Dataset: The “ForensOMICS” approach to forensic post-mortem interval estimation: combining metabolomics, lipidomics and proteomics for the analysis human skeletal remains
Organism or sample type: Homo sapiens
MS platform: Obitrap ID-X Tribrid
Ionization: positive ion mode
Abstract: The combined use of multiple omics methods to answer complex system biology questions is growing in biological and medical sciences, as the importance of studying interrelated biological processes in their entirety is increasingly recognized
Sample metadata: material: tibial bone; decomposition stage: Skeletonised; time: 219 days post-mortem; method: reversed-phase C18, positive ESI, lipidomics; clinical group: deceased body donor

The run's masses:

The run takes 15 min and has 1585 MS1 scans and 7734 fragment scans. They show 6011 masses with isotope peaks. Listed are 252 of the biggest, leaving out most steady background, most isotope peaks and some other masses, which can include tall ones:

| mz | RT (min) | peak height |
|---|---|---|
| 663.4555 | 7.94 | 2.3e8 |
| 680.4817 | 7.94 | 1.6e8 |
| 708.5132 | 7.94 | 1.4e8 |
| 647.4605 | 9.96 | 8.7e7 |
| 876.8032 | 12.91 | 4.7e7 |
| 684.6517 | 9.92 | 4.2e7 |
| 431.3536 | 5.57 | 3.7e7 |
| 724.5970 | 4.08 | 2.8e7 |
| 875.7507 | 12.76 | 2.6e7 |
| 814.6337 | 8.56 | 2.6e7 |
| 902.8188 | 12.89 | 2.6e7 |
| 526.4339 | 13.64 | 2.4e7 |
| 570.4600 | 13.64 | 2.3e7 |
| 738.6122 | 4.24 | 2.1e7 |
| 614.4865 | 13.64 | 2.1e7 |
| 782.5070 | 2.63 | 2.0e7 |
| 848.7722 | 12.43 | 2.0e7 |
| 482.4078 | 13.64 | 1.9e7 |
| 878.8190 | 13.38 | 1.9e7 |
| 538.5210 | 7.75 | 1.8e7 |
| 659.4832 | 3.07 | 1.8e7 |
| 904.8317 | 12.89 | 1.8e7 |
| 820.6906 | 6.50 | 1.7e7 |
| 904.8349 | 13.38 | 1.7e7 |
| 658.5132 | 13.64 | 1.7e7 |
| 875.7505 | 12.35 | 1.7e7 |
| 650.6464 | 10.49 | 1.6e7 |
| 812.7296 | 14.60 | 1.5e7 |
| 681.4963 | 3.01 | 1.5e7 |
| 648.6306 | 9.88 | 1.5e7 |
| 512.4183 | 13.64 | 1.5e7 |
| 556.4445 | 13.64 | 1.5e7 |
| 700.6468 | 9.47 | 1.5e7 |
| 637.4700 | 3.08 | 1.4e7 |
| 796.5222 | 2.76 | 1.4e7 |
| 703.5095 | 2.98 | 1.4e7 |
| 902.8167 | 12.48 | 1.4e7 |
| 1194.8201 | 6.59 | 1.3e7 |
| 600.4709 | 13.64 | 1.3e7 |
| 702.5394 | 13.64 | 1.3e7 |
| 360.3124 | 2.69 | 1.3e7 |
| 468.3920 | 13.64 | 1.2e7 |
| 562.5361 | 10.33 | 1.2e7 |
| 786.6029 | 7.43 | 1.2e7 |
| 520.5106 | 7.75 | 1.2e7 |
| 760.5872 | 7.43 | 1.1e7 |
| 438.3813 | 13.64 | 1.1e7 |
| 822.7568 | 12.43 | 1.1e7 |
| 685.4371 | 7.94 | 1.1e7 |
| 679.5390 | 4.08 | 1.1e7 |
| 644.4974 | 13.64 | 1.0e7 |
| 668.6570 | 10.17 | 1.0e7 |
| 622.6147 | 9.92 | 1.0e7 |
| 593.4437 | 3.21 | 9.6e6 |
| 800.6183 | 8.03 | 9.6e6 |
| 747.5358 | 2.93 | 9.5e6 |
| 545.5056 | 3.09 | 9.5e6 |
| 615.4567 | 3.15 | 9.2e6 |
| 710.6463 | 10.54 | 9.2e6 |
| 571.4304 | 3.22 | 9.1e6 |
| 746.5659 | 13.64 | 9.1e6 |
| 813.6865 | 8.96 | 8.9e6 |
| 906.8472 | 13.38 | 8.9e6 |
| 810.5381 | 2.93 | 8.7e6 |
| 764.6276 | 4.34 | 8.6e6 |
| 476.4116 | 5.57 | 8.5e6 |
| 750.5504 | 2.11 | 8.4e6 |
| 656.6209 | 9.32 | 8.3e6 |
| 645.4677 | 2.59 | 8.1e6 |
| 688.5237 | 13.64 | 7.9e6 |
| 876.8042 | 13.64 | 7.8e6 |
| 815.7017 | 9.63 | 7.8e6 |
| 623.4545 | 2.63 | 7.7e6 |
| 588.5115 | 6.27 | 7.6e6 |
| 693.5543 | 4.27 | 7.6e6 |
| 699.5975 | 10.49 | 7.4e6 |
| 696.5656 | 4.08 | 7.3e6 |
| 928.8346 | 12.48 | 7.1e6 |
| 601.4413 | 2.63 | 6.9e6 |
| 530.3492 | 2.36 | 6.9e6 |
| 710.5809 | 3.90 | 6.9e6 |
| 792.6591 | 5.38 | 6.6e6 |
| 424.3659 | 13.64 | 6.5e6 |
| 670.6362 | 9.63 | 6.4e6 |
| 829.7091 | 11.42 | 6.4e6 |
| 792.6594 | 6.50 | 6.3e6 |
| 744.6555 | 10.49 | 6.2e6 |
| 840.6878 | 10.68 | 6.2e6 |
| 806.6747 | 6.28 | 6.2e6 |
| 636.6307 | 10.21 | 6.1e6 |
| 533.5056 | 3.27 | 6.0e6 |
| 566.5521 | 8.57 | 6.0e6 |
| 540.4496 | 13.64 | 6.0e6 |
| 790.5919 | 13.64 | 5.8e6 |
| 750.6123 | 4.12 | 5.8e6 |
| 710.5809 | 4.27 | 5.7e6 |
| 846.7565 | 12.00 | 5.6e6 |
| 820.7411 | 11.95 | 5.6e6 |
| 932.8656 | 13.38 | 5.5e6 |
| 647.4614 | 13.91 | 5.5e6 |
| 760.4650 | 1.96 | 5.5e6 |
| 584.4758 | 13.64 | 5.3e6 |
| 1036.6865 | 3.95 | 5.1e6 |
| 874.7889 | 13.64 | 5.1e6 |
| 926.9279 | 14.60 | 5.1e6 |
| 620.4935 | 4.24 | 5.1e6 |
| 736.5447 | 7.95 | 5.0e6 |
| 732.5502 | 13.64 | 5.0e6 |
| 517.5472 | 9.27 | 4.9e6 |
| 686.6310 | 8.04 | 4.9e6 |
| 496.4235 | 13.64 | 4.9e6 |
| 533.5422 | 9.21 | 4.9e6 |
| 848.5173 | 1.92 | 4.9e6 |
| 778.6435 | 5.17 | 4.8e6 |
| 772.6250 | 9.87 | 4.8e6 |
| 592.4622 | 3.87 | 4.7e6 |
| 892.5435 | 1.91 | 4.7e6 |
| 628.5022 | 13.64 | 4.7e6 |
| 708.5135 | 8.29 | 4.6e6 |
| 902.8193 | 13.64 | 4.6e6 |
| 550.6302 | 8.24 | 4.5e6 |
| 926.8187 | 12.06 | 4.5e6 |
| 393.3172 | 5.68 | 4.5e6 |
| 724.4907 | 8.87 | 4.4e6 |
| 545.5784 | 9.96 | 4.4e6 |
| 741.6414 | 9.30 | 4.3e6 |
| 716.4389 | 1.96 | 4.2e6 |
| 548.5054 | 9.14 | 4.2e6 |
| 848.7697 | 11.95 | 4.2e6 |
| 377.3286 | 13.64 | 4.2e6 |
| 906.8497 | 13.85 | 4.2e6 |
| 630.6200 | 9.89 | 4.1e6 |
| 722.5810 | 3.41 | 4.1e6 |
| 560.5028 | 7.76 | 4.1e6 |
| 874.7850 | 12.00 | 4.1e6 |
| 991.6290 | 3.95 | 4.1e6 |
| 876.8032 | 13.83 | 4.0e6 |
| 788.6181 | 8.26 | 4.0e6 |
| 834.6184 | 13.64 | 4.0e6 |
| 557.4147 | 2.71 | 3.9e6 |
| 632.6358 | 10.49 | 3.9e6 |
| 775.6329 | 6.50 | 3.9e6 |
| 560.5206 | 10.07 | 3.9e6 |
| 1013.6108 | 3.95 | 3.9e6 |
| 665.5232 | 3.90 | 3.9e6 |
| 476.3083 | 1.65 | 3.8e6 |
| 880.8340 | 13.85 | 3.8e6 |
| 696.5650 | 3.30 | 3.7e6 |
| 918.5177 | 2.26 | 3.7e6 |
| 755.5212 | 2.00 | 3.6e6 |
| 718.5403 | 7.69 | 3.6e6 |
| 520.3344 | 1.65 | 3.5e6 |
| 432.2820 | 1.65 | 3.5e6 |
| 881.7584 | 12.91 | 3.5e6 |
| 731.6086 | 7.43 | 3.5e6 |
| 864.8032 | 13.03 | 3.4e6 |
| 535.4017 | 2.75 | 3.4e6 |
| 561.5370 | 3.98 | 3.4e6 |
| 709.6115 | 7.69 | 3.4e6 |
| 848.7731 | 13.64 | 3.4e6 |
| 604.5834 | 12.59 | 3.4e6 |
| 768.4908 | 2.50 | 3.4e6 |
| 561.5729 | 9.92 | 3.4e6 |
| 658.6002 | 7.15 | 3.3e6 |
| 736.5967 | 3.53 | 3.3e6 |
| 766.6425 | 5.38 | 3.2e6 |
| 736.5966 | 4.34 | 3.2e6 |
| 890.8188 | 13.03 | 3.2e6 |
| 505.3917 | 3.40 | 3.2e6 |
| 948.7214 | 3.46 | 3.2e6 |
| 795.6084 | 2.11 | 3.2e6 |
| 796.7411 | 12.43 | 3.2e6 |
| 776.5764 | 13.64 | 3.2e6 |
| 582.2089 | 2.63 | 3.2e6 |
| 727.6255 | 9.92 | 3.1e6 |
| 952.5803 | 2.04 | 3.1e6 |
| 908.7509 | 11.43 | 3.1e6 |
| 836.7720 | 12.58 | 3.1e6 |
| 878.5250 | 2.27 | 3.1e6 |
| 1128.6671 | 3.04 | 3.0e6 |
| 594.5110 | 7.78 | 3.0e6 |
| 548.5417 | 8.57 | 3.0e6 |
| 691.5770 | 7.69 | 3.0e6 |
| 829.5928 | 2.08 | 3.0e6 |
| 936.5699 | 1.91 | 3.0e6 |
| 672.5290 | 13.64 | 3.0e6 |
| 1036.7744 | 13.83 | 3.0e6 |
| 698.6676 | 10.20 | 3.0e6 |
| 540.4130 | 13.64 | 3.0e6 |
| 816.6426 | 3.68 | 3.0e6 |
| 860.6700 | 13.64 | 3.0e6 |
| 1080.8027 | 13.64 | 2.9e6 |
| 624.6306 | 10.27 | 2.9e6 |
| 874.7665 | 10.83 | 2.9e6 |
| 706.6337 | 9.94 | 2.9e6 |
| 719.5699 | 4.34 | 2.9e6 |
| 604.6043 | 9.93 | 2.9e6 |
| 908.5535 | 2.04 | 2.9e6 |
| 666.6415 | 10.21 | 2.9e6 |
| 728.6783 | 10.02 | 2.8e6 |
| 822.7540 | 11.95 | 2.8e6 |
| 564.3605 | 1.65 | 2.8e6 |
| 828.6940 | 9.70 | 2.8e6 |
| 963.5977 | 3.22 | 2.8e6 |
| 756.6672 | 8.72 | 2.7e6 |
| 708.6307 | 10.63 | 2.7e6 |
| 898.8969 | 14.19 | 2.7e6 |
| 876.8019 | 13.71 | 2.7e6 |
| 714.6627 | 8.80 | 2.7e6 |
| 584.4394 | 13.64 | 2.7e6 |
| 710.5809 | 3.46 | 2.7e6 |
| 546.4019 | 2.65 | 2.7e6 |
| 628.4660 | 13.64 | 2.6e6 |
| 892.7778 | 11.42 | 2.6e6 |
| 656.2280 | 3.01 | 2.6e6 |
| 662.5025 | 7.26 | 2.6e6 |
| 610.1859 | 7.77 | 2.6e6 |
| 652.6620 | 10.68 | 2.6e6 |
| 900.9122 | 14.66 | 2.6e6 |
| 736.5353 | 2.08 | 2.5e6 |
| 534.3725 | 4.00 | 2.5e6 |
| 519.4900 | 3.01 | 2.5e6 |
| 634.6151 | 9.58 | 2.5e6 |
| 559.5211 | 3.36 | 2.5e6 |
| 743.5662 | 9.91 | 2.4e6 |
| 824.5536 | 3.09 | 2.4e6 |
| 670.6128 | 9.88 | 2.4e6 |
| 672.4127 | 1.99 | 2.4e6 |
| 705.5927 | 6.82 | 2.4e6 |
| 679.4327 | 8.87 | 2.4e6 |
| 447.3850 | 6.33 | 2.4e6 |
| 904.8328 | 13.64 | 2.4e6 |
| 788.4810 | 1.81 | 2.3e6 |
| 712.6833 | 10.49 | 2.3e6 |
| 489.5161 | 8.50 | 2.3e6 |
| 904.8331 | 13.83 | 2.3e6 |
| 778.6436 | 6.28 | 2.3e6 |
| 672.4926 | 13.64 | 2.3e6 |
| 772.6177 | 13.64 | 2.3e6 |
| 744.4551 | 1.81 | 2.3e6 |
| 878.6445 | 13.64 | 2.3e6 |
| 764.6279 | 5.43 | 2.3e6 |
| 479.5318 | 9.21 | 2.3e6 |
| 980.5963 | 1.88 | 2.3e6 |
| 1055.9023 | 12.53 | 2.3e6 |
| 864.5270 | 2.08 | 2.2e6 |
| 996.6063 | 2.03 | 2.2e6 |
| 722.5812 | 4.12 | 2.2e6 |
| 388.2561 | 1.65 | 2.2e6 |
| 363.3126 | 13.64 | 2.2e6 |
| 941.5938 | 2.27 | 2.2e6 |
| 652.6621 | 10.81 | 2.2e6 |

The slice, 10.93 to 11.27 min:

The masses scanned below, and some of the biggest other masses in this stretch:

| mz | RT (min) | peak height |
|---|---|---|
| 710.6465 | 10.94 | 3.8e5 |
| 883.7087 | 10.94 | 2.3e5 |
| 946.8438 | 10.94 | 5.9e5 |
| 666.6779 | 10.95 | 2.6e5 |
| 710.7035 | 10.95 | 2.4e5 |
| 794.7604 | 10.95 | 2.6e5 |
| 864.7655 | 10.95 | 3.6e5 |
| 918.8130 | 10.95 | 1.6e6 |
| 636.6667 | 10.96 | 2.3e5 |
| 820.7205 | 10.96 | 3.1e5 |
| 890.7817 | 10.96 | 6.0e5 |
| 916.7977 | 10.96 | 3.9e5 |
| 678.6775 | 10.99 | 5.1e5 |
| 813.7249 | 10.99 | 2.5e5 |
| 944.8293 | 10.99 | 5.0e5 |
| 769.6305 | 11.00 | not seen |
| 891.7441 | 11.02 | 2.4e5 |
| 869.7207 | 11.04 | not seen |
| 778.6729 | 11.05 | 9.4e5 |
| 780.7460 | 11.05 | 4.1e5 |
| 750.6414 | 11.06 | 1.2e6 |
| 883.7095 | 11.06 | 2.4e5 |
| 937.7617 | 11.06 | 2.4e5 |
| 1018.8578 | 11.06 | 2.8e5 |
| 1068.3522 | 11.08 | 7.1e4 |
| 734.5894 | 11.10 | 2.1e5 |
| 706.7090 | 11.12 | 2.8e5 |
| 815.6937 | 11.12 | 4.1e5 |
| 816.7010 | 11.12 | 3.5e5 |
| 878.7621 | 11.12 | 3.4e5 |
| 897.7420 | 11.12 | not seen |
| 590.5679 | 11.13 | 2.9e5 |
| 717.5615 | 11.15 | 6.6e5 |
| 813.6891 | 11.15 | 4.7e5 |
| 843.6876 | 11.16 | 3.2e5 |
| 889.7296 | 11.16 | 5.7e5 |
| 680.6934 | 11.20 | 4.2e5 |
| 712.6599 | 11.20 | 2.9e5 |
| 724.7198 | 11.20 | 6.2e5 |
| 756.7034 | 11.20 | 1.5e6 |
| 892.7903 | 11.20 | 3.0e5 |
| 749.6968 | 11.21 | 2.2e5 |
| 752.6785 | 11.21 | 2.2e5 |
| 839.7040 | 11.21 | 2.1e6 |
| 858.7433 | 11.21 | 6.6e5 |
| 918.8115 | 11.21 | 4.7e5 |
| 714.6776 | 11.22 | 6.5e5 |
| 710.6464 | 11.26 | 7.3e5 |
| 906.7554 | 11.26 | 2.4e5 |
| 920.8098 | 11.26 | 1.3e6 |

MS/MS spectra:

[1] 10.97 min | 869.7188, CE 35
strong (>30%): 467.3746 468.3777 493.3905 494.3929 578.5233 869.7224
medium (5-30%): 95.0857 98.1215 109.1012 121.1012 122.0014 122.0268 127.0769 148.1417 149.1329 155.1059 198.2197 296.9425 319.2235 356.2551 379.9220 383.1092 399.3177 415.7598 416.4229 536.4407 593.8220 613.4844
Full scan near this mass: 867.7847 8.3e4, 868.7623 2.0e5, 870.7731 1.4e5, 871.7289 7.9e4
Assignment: Tentative composition C53H98NaO7+.
Assigned peaks:
95.0857 C7H11+
109.1012 C8H13+
121.1012 C9H13+
149.1329 C11H17+
155.1059 C9H15O2+
467.3746 C28H51O5+
493.3905 C30H53O5+
869.7224 precursor

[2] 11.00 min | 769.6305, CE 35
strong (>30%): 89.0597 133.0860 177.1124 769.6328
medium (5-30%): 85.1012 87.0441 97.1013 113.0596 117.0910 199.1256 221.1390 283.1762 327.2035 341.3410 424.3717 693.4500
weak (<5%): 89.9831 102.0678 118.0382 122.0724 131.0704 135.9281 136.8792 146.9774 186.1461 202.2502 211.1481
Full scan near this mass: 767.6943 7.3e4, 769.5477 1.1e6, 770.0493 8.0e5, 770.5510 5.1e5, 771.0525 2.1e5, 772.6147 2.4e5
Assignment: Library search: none. Formula: undetermined. Low-mass fragments fit 117.0910 C6H13O2+, 113.0596 C6H9O2+, 97.1013 C7H13+, 89.0597 C4H9O2+, 87.0441 C4H7O2+, 85.1012 C6H13+.

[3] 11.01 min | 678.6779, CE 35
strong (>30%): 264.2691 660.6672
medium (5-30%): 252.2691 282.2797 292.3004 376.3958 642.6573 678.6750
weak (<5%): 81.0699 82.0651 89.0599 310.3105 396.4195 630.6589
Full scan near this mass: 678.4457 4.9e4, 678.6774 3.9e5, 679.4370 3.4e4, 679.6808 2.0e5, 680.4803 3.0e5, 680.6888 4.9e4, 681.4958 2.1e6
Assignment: [M+H]+ of Cer 18:1;O2/26:0, C44H87NO3 (rule-based lipid annotation).
Assigned peaks:
82.0651 C5H8N+
252.2691 C17H34N+
264.2691 C18H34N+
282.2797 C18H36NO+
292.3004 C20H38N+
642.6573 C44H84NO+ (loss of 2 H2O)
660.6672 C44H86NO2+ (loss of H2O)
678.6750 precursor

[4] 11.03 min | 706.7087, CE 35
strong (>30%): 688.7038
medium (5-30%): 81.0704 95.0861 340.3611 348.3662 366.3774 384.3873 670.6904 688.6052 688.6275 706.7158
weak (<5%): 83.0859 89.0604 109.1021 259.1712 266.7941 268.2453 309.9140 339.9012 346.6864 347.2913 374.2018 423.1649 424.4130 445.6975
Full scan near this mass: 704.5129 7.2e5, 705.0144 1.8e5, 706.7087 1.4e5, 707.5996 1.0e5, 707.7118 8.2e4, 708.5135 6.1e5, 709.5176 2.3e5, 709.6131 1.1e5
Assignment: Ion formula C46H92NO3+; adduct and structure open.

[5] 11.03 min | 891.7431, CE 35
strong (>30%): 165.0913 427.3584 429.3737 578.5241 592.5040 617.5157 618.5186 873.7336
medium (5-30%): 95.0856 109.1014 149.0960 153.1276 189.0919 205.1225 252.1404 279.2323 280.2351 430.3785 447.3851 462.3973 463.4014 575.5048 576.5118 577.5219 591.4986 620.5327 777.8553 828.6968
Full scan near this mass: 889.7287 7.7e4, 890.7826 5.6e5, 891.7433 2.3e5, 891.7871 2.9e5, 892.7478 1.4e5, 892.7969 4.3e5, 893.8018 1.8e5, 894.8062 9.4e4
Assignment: Tentative composition C56H100NaO6+. The call may need more than this one scan. Confidence 0.80. The spectrum may be mixed.
Assigned peaks:
95.0856 C7H11+
109.1014 C8H13+
149.0960 C10H13O+
153.1276 C10H17O+
165.0913 C10H13O2+
189.0919 C12H13O2+
205.1225 C13H17O2+
279.2323 C18H31O2+
427.3584 C29H47O2+
429.3737 C29H49O2+
447.3851 C29H51O3+
463.4014 C26H55O6+
575.5048 C37H67O4+
617.5157 C39H69O5+
873.7336 C56H98NaO5+ (loss of H2O)

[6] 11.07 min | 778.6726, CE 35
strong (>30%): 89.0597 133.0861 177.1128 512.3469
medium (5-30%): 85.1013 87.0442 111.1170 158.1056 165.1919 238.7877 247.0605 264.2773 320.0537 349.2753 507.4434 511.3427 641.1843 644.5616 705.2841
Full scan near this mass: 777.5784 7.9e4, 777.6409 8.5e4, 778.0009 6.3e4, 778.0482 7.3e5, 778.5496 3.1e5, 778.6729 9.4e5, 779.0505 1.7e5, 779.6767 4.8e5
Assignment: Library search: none. Formula: undetermined. Low-mass fragments fit 111.1170 C8H15+, 89.0597 C4H9O2+, 87.0442 C4H7O2+, 85.1013 C6H13+. The spectrum may be mixed.

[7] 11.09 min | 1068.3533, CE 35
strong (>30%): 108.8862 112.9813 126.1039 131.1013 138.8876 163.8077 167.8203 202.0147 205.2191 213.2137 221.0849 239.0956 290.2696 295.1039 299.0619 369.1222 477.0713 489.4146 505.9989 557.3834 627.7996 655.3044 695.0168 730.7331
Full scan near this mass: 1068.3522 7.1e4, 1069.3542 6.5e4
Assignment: Reads as siloxane background ion. A better scan would help confirm this. Confidence 0.93.

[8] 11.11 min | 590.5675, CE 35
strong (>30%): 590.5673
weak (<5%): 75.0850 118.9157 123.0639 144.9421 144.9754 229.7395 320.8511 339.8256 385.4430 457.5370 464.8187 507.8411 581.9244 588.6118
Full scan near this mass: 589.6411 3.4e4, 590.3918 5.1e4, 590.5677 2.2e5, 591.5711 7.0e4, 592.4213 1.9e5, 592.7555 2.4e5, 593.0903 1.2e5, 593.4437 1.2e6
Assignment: Reads as inorganic or metal-containing ion. Confidence 0.65.

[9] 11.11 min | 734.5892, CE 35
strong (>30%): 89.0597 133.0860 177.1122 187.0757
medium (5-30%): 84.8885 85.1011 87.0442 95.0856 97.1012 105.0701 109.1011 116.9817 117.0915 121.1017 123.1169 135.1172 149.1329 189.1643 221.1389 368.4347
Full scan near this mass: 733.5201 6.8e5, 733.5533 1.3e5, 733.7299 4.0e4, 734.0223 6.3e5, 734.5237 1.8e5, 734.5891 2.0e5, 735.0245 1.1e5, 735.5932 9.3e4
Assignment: Tentative composition C51H76NO2+. Another ion of the same compound would help confirm this. Confidence 0.78. The spectrum may be mixed.
Assigned peaks:
85.1011 C6H13+
87.0442 C4H7O2+
95.0856 C7H11+
97.1012 C7H13+
105.0701 C8H9+
109.1011 C8H13+
117.0915 C6H13O2+
121.1017 C9H13+
123.1169 C9H15+
135.1172 C10H15+
149.1329 C11H17+
187.0757 C12H11O2+
189.1643 C14H21+

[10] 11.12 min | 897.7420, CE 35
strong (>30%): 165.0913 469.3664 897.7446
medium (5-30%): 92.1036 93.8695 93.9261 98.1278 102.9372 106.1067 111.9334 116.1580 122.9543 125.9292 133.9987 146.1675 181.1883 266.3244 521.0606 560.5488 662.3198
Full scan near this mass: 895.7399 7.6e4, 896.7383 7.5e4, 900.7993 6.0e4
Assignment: Tentative composition C55H100NaO7+. The selected precursor is its M+2 isotope peak.

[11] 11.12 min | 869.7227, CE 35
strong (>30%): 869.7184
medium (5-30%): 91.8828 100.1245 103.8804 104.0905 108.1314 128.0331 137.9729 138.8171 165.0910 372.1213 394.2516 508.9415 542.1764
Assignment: Ion formula C53H98NaO7+; adduct and structure open. A better scan would help confirm this.

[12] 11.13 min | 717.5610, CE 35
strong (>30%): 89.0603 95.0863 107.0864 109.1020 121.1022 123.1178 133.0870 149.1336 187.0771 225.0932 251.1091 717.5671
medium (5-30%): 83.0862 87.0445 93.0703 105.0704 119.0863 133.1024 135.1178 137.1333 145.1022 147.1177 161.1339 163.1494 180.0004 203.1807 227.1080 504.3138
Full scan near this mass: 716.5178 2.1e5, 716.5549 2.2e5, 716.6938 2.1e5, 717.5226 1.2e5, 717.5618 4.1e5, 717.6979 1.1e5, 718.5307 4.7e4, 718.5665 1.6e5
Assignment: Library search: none. Formula: undetermined. Low-mass fragments fit 105.0704 C8H9+, 93.0703 C7H9+, 89.0603 C4H9O2+, 87.0445 C4H7O2+.

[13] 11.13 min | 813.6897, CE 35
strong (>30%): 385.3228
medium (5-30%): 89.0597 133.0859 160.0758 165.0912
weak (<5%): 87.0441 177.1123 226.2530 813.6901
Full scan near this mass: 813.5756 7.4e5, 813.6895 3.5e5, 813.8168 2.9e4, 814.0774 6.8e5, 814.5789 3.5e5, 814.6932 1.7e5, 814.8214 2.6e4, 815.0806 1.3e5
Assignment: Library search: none. Formula: undetermined. Low-mass fragments fit 89.0597 C4H9O2+. The spectrum may be mixed.

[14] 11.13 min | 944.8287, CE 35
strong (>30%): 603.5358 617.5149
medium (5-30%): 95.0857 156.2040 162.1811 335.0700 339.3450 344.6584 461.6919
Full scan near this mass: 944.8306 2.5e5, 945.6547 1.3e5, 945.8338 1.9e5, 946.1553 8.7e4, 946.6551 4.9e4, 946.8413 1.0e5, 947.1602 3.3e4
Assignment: Tentative composition C59H110NO7+.
Assigned peaks:
95.0857 C7H11+
603.5358 C39H71O4+
617.5149 C39H69O5+

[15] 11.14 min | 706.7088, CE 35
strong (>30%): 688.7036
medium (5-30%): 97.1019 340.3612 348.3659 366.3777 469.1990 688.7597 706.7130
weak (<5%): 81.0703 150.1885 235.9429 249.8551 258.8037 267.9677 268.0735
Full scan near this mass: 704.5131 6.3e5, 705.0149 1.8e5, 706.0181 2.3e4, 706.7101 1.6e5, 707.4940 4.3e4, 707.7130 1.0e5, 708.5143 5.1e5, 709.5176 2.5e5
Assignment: Ion formula C46H92NO3+; adduct and structure open.

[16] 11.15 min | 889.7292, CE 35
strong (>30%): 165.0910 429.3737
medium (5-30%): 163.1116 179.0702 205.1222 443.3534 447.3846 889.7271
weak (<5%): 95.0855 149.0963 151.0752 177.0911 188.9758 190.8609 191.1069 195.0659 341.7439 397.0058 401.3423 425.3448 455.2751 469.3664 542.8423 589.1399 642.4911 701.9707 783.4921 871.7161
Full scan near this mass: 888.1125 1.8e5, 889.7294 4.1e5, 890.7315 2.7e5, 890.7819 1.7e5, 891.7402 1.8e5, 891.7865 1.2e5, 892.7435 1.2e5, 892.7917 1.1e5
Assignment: Tentative composition C58H97O6+. Confidence 0.66.
Assigned peaks:
163.1116 C11H15O+
165.0910 C10H13O2+
179.0702 C10H11O3+
191.1069 C12H15O2+
205.1222 C13H17O2+
401.3423 C27H45O2+
429.3737 C29H49O2+
443.3534 C29H47O3+
447.3846 C29H51O3+
889.7271 precursor

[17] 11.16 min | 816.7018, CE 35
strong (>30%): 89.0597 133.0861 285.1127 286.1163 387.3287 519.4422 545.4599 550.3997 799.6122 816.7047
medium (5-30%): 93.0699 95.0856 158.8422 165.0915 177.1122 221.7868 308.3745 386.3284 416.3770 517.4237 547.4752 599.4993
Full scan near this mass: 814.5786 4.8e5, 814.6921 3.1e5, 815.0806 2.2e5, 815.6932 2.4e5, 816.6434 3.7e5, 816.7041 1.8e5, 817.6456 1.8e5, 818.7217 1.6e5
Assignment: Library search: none. Formula: undetermined. Low-mass fragments fit 165.0915 C10H13O2+, 95.0856 C7H11+, 93.0699 C7H9+, 89.0597 C4H9O2+. The spectrum may be mixed.

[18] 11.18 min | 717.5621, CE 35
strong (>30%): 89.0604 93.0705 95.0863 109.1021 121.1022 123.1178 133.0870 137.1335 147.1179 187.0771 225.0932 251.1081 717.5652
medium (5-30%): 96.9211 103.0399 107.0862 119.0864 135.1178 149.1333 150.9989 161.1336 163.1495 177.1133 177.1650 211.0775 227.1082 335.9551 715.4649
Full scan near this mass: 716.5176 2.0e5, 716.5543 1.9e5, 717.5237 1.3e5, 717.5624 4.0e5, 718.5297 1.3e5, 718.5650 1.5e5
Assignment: Tentatively MK-8, CC(C)=CCCC(C)=CCCC(C)=CCCC(C)=CCCC(C)=CCCC(C)=CCCC(C)=CCCC(C)=CCC1=C(C)C(=O)c2ccccc2C1=O or a related isomer (C51H72O2, [M+H]+). Confidence 0.51.
Structure candidates for C51H72O2 [M+H]+, most likely first:
MK-8, CC(C)=CCCC(C)=CCCC(C)=CCCC(C)=CCCC(C)=CCCC(C)=CCCC(C)=CCCC(C)=CCC1=C(C)C(=O)c2ccccc2C1=O (40%)
CCC(C)=CCCC(C)=CCCC(C)=CCCC(C)=CCCC(C)=CCCC(C)=CCCC(C)=CCCC(C)=CCC1=CC(=O)c2ccccc2C1=O (7%)
CC(C)=CCCC(C)=CCCC(C)=CCCC(C)=CCCC(C)=CCCC(C)=CCCC(C)=CCCC(C)=CCC1=CC(=O)c2c(C)cccc2C1=O (5%)
other (48%)
Assigned peaks:
93.0705 C7H9+
95.0863 C7H11+
107.0862 C8H11+
109.1021 C8H13+
119.0864 C9H11+
121.1022 C9H13+
123.1178 C9H15+
135.1178 C10H15+
137.1335 C10H17+
147.1179 C11H15+
149.1333 C11H17+
161.1336 C12H17+
717.5652 precursor

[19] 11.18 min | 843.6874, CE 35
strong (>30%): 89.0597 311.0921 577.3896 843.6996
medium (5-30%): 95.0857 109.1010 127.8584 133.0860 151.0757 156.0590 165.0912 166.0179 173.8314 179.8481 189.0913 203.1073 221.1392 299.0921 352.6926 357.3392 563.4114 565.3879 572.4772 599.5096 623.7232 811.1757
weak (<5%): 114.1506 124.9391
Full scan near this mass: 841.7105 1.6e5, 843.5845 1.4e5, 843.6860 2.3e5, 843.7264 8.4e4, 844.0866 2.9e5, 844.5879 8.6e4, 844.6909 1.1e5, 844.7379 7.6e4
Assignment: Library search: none. Formula: undetermined. Low-mass fragments fit 151.0757 C9H11O2+, 109.1010 C8H13+, 95.0857 C7H11+, 89.0597 C4H9O2+. The spectrum may be mixed.

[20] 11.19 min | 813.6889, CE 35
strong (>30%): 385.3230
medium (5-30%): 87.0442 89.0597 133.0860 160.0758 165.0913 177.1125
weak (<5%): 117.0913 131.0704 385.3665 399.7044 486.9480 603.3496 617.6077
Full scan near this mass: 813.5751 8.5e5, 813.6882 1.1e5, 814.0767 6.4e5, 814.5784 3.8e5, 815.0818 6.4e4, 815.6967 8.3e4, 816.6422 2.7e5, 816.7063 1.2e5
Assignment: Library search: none. Formula: undetermined. Low-mass fragments fit 165.0913 C10H13O2+, 89.0597 C4H9O2+, 87.0442 C4H7O2+. The spectrum may be mixed.

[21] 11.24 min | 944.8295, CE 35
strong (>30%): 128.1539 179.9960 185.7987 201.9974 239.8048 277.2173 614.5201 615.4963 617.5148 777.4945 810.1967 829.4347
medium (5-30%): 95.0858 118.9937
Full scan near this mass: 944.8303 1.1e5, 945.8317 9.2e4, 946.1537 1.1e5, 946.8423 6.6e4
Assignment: Tentative composition C59H110NO7+. A better scan would help confirm this.

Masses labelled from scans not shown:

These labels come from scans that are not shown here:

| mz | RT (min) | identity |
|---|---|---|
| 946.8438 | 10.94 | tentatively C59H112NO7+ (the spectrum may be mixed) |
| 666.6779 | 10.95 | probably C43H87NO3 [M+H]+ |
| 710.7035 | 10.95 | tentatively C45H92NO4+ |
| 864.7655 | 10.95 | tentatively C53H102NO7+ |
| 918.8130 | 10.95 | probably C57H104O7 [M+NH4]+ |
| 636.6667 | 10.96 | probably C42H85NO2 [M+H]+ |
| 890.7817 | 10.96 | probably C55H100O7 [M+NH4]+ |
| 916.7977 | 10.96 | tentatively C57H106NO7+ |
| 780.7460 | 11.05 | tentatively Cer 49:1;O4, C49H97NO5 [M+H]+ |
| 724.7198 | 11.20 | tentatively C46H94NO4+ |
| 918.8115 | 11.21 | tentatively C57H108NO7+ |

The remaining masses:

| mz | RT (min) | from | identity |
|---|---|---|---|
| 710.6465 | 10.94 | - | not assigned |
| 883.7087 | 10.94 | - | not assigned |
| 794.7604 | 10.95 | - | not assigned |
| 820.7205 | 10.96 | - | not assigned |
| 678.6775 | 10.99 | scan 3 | Cer 18:1;O2/26:0, C44H87NO3 [M+H]+ |
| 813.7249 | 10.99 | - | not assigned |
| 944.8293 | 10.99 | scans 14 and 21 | tentatively C59H110NO7+ |
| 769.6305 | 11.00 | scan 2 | not assigned |
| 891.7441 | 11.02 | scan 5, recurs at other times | tentatively C56H100NaO6+ (the spectrum may be mixed) (perhaps background, or a peak's tail) |
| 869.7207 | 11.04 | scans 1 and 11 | tentatively C53H98NaO7+ (not in the survey scan, so doubtful) |
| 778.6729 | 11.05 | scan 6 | not assigned |
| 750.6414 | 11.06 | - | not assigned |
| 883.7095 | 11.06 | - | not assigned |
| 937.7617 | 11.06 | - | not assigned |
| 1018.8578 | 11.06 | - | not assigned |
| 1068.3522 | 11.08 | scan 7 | probably a siloxane background ion |
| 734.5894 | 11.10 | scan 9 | tentatively C51H76NO2+ (the spectrum may be mixed) |
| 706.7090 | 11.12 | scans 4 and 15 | probably C46H92NO3+ |
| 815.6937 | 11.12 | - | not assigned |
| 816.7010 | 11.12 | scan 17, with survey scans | probably an isotope peak of 815.6937 |
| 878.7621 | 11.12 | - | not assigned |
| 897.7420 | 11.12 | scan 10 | perhaps an isotope peak of C55H100NaO7+ (not in the survey scan, so doubtful) |
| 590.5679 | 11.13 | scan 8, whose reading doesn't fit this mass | not assigned |
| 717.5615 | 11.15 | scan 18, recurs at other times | tentatively MK-8 or an isomer, C51H72O2 [M+H]+ (perhaps background, or a peak's tail) |
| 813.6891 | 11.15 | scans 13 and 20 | not assigned |
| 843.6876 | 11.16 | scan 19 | not assigned |
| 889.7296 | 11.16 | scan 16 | tentatively C58H97O6+ |
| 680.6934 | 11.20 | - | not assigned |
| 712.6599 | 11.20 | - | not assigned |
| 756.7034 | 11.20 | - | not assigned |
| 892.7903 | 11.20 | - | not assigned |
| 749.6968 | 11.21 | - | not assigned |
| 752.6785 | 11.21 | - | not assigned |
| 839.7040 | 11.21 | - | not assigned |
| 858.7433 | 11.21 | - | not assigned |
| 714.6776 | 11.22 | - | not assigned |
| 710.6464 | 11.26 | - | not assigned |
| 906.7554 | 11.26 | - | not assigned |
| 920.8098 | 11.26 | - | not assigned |